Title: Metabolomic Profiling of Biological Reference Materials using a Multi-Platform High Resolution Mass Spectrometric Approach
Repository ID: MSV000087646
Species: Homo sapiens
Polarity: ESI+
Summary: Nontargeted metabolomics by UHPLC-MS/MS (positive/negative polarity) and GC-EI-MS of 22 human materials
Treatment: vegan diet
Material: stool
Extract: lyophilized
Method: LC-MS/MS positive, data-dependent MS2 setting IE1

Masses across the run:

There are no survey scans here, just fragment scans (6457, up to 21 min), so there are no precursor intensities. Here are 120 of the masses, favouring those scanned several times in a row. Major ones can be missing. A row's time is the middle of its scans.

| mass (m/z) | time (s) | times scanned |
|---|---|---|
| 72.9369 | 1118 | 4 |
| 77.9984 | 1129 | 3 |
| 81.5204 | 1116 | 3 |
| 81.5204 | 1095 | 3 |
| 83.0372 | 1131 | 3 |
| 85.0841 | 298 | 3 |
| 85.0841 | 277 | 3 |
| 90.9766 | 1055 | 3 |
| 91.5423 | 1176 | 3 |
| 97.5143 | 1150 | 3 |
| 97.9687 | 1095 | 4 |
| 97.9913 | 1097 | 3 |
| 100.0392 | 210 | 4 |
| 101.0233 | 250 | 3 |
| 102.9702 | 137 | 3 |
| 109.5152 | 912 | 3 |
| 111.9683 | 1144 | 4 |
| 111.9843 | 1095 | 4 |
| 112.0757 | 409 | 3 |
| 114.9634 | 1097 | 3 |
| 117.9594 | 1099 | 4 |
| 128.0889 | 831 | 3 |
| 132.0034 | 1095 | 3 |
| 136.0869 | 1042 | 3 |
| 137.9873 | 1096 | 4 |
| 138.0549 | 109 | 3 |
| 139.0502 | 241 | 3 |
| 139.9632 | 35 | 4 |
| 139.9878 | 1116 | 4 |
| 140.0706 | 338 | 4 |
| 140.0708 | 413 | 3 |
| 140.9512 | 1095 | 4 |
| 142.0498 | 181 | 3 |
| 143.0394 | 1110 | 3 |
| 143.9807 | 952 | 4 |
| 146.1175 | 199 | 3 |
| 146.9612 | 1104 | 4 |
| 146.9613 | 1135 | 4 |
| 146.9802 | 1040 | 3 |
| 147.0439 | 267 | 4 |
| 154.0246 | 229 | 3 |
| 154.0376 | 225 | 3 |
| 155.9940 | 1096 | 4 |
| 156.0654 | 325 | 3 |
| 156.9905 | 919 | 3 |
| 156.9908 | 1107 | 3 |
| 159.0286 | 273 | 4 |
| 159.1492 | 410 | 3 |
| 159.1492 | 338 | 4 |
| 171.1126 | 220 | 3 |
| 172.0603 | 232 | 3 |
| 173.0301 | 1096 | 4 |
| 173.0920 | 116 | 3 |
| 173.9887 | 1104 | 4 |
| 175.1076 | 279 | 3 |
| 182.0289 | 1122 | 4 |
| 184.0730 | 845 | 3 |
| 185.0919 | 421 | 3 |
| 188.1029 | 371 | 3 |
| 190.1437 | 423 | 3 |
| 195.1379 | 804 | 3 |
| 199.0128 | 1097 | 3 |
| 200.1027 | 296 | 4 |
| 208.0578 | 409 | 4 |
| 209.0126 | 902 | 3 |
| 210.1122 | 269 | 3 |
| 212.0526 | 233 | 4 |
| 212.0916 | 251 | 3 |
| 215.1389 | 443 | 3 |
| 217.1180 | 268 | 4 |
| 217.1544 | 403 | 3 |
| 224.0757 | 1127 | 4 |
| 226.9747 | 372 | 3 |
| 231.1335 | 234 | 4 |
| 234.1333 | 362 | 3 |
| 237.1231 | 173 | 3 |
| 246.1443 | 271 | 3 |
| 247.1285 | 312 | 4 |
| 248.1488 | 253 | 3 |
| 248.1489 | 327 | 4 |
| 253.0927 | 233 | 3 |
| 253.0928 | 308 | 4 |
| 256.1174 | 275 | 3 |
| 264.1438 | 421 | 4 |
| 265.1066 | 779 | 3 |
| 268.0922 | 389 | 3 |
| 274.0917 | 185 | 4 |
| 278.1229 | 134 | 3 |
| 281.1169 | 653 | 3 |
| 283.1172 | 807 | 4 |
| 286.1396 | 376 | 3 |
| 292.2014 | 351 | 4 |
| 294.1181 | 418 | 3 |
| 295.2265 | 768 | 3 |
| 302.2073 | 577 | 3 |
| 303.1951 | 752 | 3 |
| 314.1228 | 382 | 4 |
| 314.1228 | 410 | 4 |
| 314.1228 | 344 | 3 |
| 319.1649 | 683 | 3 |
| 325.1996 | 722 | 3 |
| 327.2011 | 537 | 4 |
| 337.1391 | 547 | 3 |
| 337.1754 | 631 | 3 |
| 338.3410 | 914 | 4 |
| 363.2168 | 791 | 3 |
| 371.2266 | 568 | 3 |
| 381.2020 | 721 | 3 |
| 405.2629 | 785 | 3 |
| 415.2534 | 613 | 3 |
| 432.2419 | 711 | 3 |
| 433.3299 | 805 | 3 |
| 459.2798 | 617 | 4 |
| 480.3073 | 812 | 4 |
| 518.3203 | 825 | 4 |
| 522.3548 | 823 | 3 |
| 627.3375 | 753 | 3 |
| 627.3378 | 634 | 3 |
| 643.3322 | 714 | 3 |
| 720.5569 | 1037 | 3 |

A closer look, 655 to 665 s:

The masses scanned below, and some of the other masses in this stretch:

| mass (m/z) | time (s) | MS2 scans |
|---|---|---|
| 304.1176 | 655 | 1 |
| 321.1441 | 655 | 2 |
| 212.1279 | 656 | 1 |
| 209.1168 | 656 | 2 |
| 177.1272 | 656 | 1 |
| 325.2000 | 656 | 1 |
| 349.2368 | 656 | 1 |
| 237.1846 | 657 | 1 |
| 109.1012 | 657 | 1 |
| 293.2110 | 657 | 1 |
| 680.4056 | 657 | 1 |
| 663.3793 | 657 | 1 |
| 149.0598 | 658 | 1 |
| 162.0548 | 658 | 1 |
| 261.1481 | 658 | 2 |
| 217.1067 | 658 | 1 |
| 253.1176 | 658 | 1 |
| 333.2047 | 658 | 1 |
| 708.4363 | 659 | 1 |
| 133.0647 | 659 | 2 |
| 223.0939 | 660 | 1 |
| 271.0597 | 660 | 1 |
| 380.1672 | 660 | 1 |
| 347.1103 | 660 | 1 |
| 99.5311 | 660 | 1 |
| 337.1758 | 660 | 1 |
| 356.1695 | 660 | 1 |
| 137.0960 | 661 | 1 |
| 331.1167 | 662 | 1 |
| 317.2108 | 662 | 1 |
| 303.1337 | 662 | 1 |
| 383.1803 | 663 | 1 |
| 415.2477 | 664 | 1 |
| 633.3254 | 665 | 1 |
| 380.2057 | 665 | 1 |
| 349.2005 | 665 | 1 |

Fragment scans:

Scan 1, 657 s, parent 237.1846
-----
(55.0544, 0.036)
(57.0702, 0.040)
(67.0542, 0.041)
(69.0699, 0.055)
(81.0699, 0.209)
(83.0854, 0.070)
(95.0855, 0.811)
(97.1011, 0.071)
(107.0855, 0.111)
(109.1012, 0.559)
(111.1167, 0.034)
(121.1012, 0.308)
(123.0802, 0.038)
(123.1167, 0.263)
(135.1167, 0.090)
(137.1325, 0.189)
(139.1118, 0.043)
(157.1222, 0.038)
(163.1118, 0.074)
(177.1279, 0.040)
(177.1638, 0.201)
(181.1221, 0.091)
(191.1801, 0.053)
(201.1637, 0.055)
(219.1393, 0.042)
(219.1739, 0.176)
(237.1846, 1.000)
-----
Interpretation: Ion formula C15H25O2+; adduct and structure open. Estimated probability 1.00.
Peak formulas, by exact mass: m/z 55.0544 C4H7+ (loss of C11H18O2) | m/z 57.0702 C4H9+ (loss of C11H16O2) | m/z 67.0542 C5H7+ (loss of C10H18O2) | m/z 69.0699 C5H9+ (loss of C10H16O2) | m/z 81.0699 C6H9+ (loss of C9H16O2) | m/z 83.0854 C6H11+ (loss of C9H14O2) | m/z 95.0855 C7H11+ (loss of C8H14O2) | m/z 97.1011 C7H13+ (loss of C8H12O2) | m/z 107.0855 C8H11+ (loss of C7H14O2) | m/z 109.1012 C8H13+ (loss of C7H12O2) | m/z 111.1167 C8H15+ (loss of C7H10O2) | m/z 121.1012 C9H13+ (loss of C6H12O2) | m/z 123.0802 C8H11O+ (loss of C7H14O) | m/z 123.1167 C9H15+ (loss of C6H10O2) | m/z 135.1167 C10H15+ (loss of C5H10O2) | m/z 137.1325 C10H17+ (loss of C5H8O2) | m/z 139.1118 C9H15O+ (loss of C6H10O) | m/z 157.1222 C9H17O2+ (loss of C6H8) | m/z 163.1118 C11H15O+ (loss of C4H10O) | m/z 177.1279 C12H17O+ (loss of C3H8O) | m/z 177.1638 C13H21+ (loss of C2H4O2) | m/z 181.1221 C11H17O2+ (loss of C4H8) | m/z 191.1801 C14H23+ (loss of CH2O2) | m/z 201.1637 C15H21+ (loss of 2 H2O) | m/z 219.1739 C15H23O+ (loss of H2O) | m/z 237.1846 C15H25O2+ precursor

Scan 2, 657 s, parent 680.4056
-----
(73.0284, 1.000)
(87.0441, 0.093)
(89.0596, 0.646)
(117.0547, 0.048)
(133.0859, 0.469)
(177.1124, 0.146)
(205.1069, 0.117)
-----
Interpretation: C29H62NO16+; most likely C29H58O16 as [M+NH4]+. No structure assigned. Estimated probability 0.91. Likely class: Carboxylic acids and derivatives.
Possible structures for C29H58O16 [M+NH4]+ (probability): O=COCCOCCOCCOCCOCCOCCOCCOCCOCCOCCOCCOCCOCCOCCO (in silico) 18% | O=C(O)CCOCCOCCOCCOCCOCCOCCOCCOCCOCCOCCOCCOCCOCCO 7% | COC(=O)COCCOCCOCCOCCOCCOCCOCCOCCOCCOCCOCCOCCOCCO 4% | other 71%
Peak formulas, by exact mass: m/z 73.0284 C3H5O2+ | m/z 87.0441 C4H7O2+ | m/z 89.0596 C4H9O2+ | m/z 117.0547 C5H9O3+ | m/z 133.0859 C6H13O3+ | m/z 177.1124 C8H17O4+ | m/z 205.1069 C9H17O5+

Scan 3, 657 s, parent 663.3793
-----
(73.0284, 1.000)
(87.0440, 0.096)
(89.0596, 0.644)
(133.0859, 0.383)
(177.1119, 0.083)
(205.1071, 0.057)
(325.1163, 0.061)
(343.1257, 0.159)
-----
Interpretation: Elutes with scan 2, and the two masses fit one molecule, C29H58O16, as [M+NH4]+ there and [M+H]+ here. So this ion is probably C29H59O16+.
Peak formulas, by exact mass: m/z 73.0284 C3H5O2+ | m/z 87.0440 C4H7O2+ | m/z 89.0596 C4H9O2+ | m/z 133.0859 C6H13O3+ | m/z 177.1119 C8H17O4+ | m/z 205.1071 C9H17O5+

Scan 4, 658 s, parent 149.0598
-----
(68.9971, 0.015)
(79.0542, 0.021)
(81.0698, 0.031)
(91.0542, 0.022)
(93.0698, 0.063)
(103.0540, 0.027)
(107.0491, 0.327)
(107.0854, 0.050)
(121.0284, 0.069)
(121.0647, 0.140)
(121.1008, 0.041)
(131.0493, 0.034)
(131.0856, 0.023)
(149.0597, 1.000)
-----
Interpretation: Ion formula C9H9O2+; adduct and structure open. Estimated probability 1.00.
Peak formulas, by exact mass: m/z 68.9971 C3HO2+ (loss of C6H8) | m/z 79.0542 C6H7+ (loss of C3H2O2) | m/z 91.0542 C7H7+ (loss of C2H2O2) | m/z 93.0698 C7H9+ (loss of C2O2) | m/z 103.0540 C8H7+ (loss of CH2O2) | m/z 107.0491 C7H7O+ (loss of C2H2O) | m/z 121.0284 C7H5O2+ (loss of C2H4) | m/z 121.0647 C8H9O+ (loss of CO) | m/z 131.0493 C9H7O+ (loss of H2O) | m/z 149.0597 C9H9O2+ precursor

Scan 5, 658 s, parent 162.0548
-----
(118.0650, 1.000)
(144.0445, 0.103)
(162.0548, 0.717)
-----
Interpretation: Putatively Indole-3-carboxylic acid (C9H7NO2, [M+H]+): O=C(O)c1c[nH]c2ccccc12. (Organoheterocyclic compounds > Indoles and derivatives).
Peak formulas, by exact mass: m/z 118.0650 C8H8N+ (loss of CO2) | m/z 144.0445 C9H6NO+ (loss of H2O) | m/z 162.0548 C9H8NO2+ precursor

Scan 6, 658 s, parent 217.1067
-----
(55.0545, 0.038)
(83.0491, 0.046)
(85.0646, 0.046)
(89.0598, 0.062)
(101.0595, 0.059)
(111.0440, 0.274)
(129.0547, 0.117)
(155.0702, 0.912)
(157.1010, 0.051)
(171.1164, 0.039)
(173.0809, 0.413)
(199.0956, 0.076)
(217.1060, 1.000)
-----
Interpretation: Tentatively Lactone G (AA-DEG), O=C1CCCCC(=O)OCCOCCO1 or a related isomer (C10H16O5, [M+H]+). Estimated probability 0.61.
Possible structures for C10H16O5 [M+H]+ (probability): Lactone G (AA-DEG), O=C1CCCCC(=O)OCCOCCO1 34% | other 66%
Peak formulas, by exact mass: m/z 55.0545 C4H7+ (loss of C6H10O5) | m/z 83.0491 C5H7O+ (loss of C5H10O4) | m/z 85.0646 C5H9O+ (loss of C5H8O4) | m/z 89.0598 C4H9O2+ (loss of C6H8O3) | m/z 101.0595 C5H9O2+ (loss of C5H8O3) | m/z 111.0440 C6H7O2+ (loss of C4H10O3) | m/z 129.0547 C6H9O3+ (loss of C4H8O2) | m/z 155.0702 C8H11O3+ (loss of C2H6O2) | m/z 173.0809 C8H13O4+ (loss of C2H4O) | m/z 199.0956 C10H15O4+ (loss of H2O) | m/z 217.1060 C10H17O5+ precursor

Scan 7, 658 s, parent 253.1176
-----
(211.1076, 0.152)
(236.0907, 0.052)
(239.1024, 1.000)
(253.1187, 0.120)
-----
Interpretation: C12H17N2O4+; most likely C12H16N2O4 as [M+H]+. No structure assigned. Estimated probability 0.84.
Peak formulas, by exact mass: m/z 211.1076 C10H15N2O3+ (loss of C2H2O) | m/z 236.0907 C12H14NO4+ (loss of NH3) | m/z 239.1024 C11H15N2O4+ (loss of CH2) | m/z 253.1187 C12H17N2O4+ precursor

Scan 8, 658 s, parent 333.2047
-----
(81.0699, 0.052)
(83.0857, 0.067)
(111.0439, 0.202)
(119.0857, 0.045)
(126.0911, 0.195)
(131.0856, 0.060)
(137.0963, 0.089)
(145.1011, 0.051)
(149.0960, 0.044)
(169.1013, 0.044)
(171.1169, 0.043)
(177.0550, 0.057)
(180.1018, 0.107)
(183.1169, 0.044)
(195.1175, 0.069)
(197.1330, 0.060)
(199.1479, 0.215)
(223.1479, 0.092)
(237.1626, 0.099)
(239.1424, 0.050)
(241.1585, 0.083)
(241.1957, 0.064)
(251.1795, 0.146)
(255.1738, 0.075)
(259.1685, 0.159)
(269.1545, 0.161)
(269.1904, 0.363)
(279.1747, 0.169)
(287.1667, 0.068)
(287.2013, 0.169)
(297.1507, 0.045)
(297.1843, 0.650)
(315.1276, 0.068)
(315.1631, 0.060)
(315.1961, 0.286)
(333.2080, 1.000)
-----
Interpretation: Losses from the precursor: 2 H2O to 297.1843. Low-mass fragments fit 171.1169 C13H15+, 169.1013 C13H13+, 149.0960 C10H13O+, 145.1011 C11H13+, 137.0963 C9H13O+, 131.0856 C10H11+, 126.0911 C7H12NO+, 119.0857 C9H11+, 111.0439 C6H7O2+, 83.0857 C6H11+, 81.0699 C6H9+. No confident formula. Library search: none.

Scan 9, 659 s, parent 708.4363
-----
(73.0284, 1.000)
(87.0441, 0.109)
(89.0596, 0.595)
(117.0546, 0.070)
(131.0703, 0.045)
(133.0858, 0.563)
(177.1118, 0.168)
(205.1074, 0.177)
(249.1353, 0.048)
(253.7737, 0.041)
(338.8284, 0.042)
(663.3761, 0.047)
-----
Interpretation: Low-mass fragments fit 133.0858 C6H13O3+, 117.0546 C5H9O3+, 89.0596 C4H9O2+, 87.0441 C4H7O2+, 73.0284 C3H5O2+. Tentative formulas, best first: C35H68NO9P2+, score 0.38. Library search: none.

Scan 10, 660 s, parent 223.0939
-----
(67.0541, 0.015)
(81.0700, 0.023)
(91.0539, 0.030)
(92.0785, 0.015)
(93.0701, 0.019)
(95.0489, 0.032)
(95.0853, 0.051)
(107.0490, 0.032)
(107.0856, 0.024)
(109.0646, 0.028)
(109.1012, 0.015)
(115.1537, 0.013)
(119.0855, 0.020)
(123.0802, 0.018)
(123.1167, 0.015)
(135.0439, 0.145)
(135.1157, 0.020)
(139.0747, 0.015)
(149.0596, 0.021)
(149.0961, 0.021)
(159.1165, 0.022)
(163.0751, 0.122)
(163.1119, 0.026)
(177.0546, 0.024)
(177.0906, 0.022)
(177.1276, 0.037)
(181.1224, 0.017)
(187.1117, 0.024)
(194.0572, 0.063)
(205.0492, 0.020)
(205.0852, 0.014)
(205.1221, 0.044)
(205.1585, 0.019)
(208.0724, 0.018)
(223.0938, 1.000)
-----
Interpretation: Ion formula probably C10H16NaO4+. Estimated probability 0.56.
Peak formulas, by exact mass: m/z 67.0541 C5H7+ (loss of C5H9NaO4) | m/z 81.0700 C6H9+ (loss of C4H7NaO4) | m/z 91.0539 C7H7+ | m/z 93.0701 C7H9+ (loss of C3H7NaO4) | m/z 95.0489 C6H7O+ (loss of C4H9NaO3) | m/z 95.0853 C7H11+ (loss of C3H5NaO4) | m/z 107.0490 C7H7O+ | m/z 107.0856 C8H11+ (loss of C2H5NaO4) | m/z 109.0646 C7H9O+ (loss of C3H7NaO3) | m/z 109.1012 C8H13+ (loss of C2H3NaO4) | m/z 119.0855 C9H11+ | m/z 123.0802 C8H11O+ (loss of C2H5NaO3) | m/z 135.0439 C8H7O2+ | m/z 139.0747 C8H11O2+ (loss of C2H5NaO2) | m/z 149.0596 C9H9O2+ | m/z 149.0961 C10H13O+ | m/z 163.0751 C10H11O2+ | m/z 223.0938 C10H16NaO4+ precursor

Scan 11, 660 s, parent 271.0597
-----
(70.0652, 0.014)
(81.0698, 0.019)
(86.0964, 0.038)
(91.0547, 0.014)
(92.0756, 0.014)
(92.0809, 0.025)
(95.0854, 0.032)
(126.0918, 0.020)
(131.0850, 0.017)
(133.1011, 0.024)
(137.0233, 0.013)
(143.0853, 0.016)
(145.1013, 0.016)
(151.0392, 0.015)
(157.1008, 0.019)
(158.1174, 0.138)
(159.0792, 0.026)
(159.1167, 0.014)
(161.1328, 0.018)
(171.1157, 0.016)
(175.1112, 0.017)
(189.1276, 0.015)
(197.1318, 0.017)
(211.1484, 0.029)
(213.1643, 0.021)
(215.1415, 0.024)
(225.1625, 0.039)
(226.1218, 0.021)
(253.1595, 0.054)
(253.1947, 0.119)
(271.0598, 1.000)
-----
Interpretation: Low-mass fragments fit 126.0918 C7H12NO+, 91.0547 C7H7+, 86.0964 C5H12N+, 70.0652 C4H8N+. No confident formula. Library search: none.

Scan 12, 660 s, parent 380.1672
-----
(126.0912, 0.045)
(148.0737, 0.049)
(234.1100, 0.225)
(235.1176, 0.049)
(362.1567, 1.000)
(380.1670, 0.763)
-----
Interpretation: Ion C17H27NNaO7+; neutral C17H27NO7, RDBE 5; structure open.
Peak formulas, by exact mass: m/z 126.0912 C7H12NO+ | m/z 148.0737 C7H11NNaO+ | m/z 234.1100 C11H17NNaO3+ (loss of C6H10O4) | m/z 235.1176 C10H19O6+ (loss of C7H8NNaO) | m/z 362.1567 C17H25NNaO6+ (loss of H2O) | m/z 380.1670 C17H27NNaO7+ precursor

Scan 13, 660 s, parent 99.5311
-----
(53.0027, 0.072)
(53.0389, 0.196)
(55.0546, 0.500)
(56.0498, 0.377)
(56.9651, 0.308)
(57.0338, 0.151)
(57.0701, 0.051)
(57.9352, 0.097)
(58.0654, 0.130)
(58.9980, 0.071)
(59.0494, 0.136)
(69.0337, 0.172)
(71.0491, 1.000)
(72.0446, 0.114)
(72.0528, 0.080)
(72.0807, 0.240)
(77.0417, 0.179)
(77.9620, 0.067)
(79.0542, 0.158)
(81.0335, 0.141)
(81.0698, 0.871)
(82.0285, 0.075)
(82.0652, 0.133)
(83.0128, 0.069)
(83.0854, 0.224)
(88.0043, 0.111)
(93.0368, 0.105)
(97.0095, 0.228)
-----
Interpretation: No confident formula. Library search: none.

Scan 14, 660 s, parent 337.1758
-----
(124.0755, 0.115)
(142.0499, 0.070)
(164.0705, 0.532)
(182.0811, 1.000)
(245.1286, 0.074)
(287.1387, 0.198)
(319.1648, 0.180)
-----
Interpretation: Ion formula probably C17H25N2O5+. A better scan would help confirm this. Estimated probability 0.78.
Peak formulas, by exact mass: m/z 124.0755 C7H10NO+ | m/z 142.0499 C6H8NO3+ (loss of C11H17NO2) | m/z 164.0705 C9H10NO2+ (loss of C8H15NO3) | m/z 182.0811 C9H12NO3+ (loss of C8H13NO2) | m/z 245.1286 C14H17N2O2+ (loss of C3H8O3) | m/z 287.1387 C16H19N2O3+ | m/z 319.1648 C17H23N2O4+ (loss of H2O)

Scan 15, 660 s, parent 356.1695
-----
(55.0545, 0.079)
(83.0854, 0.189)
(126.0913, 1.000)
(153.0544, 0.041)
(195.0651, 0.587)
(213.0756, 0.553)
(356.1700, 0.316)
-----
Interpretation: Ion formula probably C17H26NO7+. Estimated probability 0.76.
Peak formulas, by exact mass: m/z 55.0545 C4H7+ | m/z 83.0854 C6H11+ | m/z 126.0913 C7H12NO+ | m/z 153.0544 C8H9O3+ | m/z 195.0651 C10H11O4+ (loss of C7H15NO3) | m/z 213.0756 C10H13O5+ (loss of C7H13NO2) | m/z 356.1700 C17H26NO7+ precursor

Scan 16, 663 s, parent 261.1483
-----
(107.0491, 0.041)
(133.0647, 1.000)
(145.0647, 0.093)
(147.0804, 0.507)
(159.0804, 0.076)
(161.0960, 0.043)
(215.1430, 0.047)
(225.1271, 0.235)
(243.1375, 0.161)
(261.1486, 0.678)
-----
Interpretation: Ion formula C16H21O3+; adduct and structure open. Estimated probability 0.99.
Peak formulas, by exact mass: m/z 107.0491 C7H7O+ (loss of C9H14O2) | m/z 133.0647 C9H9O+ (loss of C7H12O2) | m/z 145.0647 C10H9O+ (loss of C6H12O2) | m/z 147.0804 C10H11O+ (loss of C6H10O2) | m/z 159.0804 C11H11O+ (loss of C5H10O2) | m/z 161.0960 C11H13O+ (loss of C5H8O2) | m/z 215.1430 C15H19O+ (loss of CH2O2) | m/z 225.1271 C16H17O+ (loss of 2 H2O) | m/z 243.1375 C16H19O2+ (loss of H2O) | m/z 261.1486 C16H21O3+ precursor

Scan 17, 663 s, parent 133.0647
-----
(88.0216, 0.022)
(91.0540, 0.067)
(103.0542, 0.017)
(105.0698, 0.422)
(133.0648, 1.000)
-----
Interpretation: Ion formula C9H9O+; adduct and structure open. Estimated probability 1.00.
Peak formulas, by exact mass: m/z 91.0540 C7H7+ (loss of C2H2O) | m/z 103.0542 C8H7+ (loss of CH2O) | m/z 105.0698 C8H9+ (loss of CO) | m/z 133.0648 C9H9O+ precursor

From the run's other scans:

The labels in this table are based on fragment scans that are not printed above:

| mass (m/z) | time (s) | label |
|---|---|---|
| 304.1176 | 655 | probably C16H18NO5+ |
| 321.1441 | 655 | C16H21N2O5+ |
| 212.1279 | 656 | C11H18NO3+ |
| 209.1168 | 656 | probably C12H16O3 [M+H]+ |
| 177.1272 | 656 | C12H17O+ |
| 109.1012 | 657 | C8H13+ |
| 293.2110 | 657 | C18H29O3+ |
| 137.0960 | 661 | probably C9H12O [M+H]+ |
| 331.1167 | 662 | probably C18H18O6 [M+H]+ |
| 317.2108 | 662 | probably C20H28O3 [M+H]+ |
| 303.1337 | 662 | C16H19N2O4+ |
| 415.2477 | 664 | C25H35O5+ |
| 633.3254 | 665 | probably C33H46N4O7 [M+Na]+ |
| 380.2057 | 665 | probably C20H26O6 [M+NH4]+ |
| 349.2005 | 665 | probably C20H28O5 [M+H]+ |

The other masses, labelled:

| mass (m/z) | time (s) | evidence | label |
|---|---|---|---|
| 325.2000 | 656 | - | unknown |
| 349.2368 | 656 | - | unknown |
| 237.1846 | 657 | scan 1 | C15H25O2+ |
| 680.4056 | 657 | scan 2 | probably C29H58O16 [M+NH4]+ |
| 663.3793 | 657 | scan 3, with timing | probably [M+H]+ of the molecule that gives 680.4056 (C29H58O16) |
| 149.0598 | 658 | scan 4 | C9H9O2+ |
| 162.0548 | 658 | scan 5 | putatively Indole-3-carboxylic acid, C9H7NO2 [M+H]+ |
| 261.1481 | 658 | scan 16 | C16H21O3+ |
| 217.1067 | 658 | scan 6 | tentatively Lactone G (AA-DEG) or an isomer, C10H16O5 [M+H]+, usually a lab contaminant |
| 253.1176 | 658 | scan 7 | probably C12H16N2O4 [M+H]+ |
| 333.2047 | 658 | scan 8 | unknown |
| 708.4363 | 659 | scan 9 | unknown |
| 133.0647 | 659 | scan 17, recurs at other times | C9H9O+ (perhaps background, or a peak's tail) |
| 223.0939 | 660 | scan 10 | tentatively C10H16NaO4+ |
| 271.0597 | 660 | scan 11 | unknown |
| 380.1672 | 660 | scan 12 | C17H27NNaO7+ |
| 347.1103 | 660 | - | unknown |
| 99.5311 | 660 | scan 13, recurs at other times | unknown (perhaps background, or a peak's tail) |
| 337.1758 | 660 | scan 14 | tentatively C17H25N2O5+ |
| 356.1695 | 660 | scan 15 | tentatively C17H26NO7+ |
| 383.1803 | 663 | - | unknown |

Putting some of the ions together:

- At 657 s, 2 masses probably come from one molecule, C29H58O16: 680.4056 [M+NH4]+ and 663.3793 [M+H]+.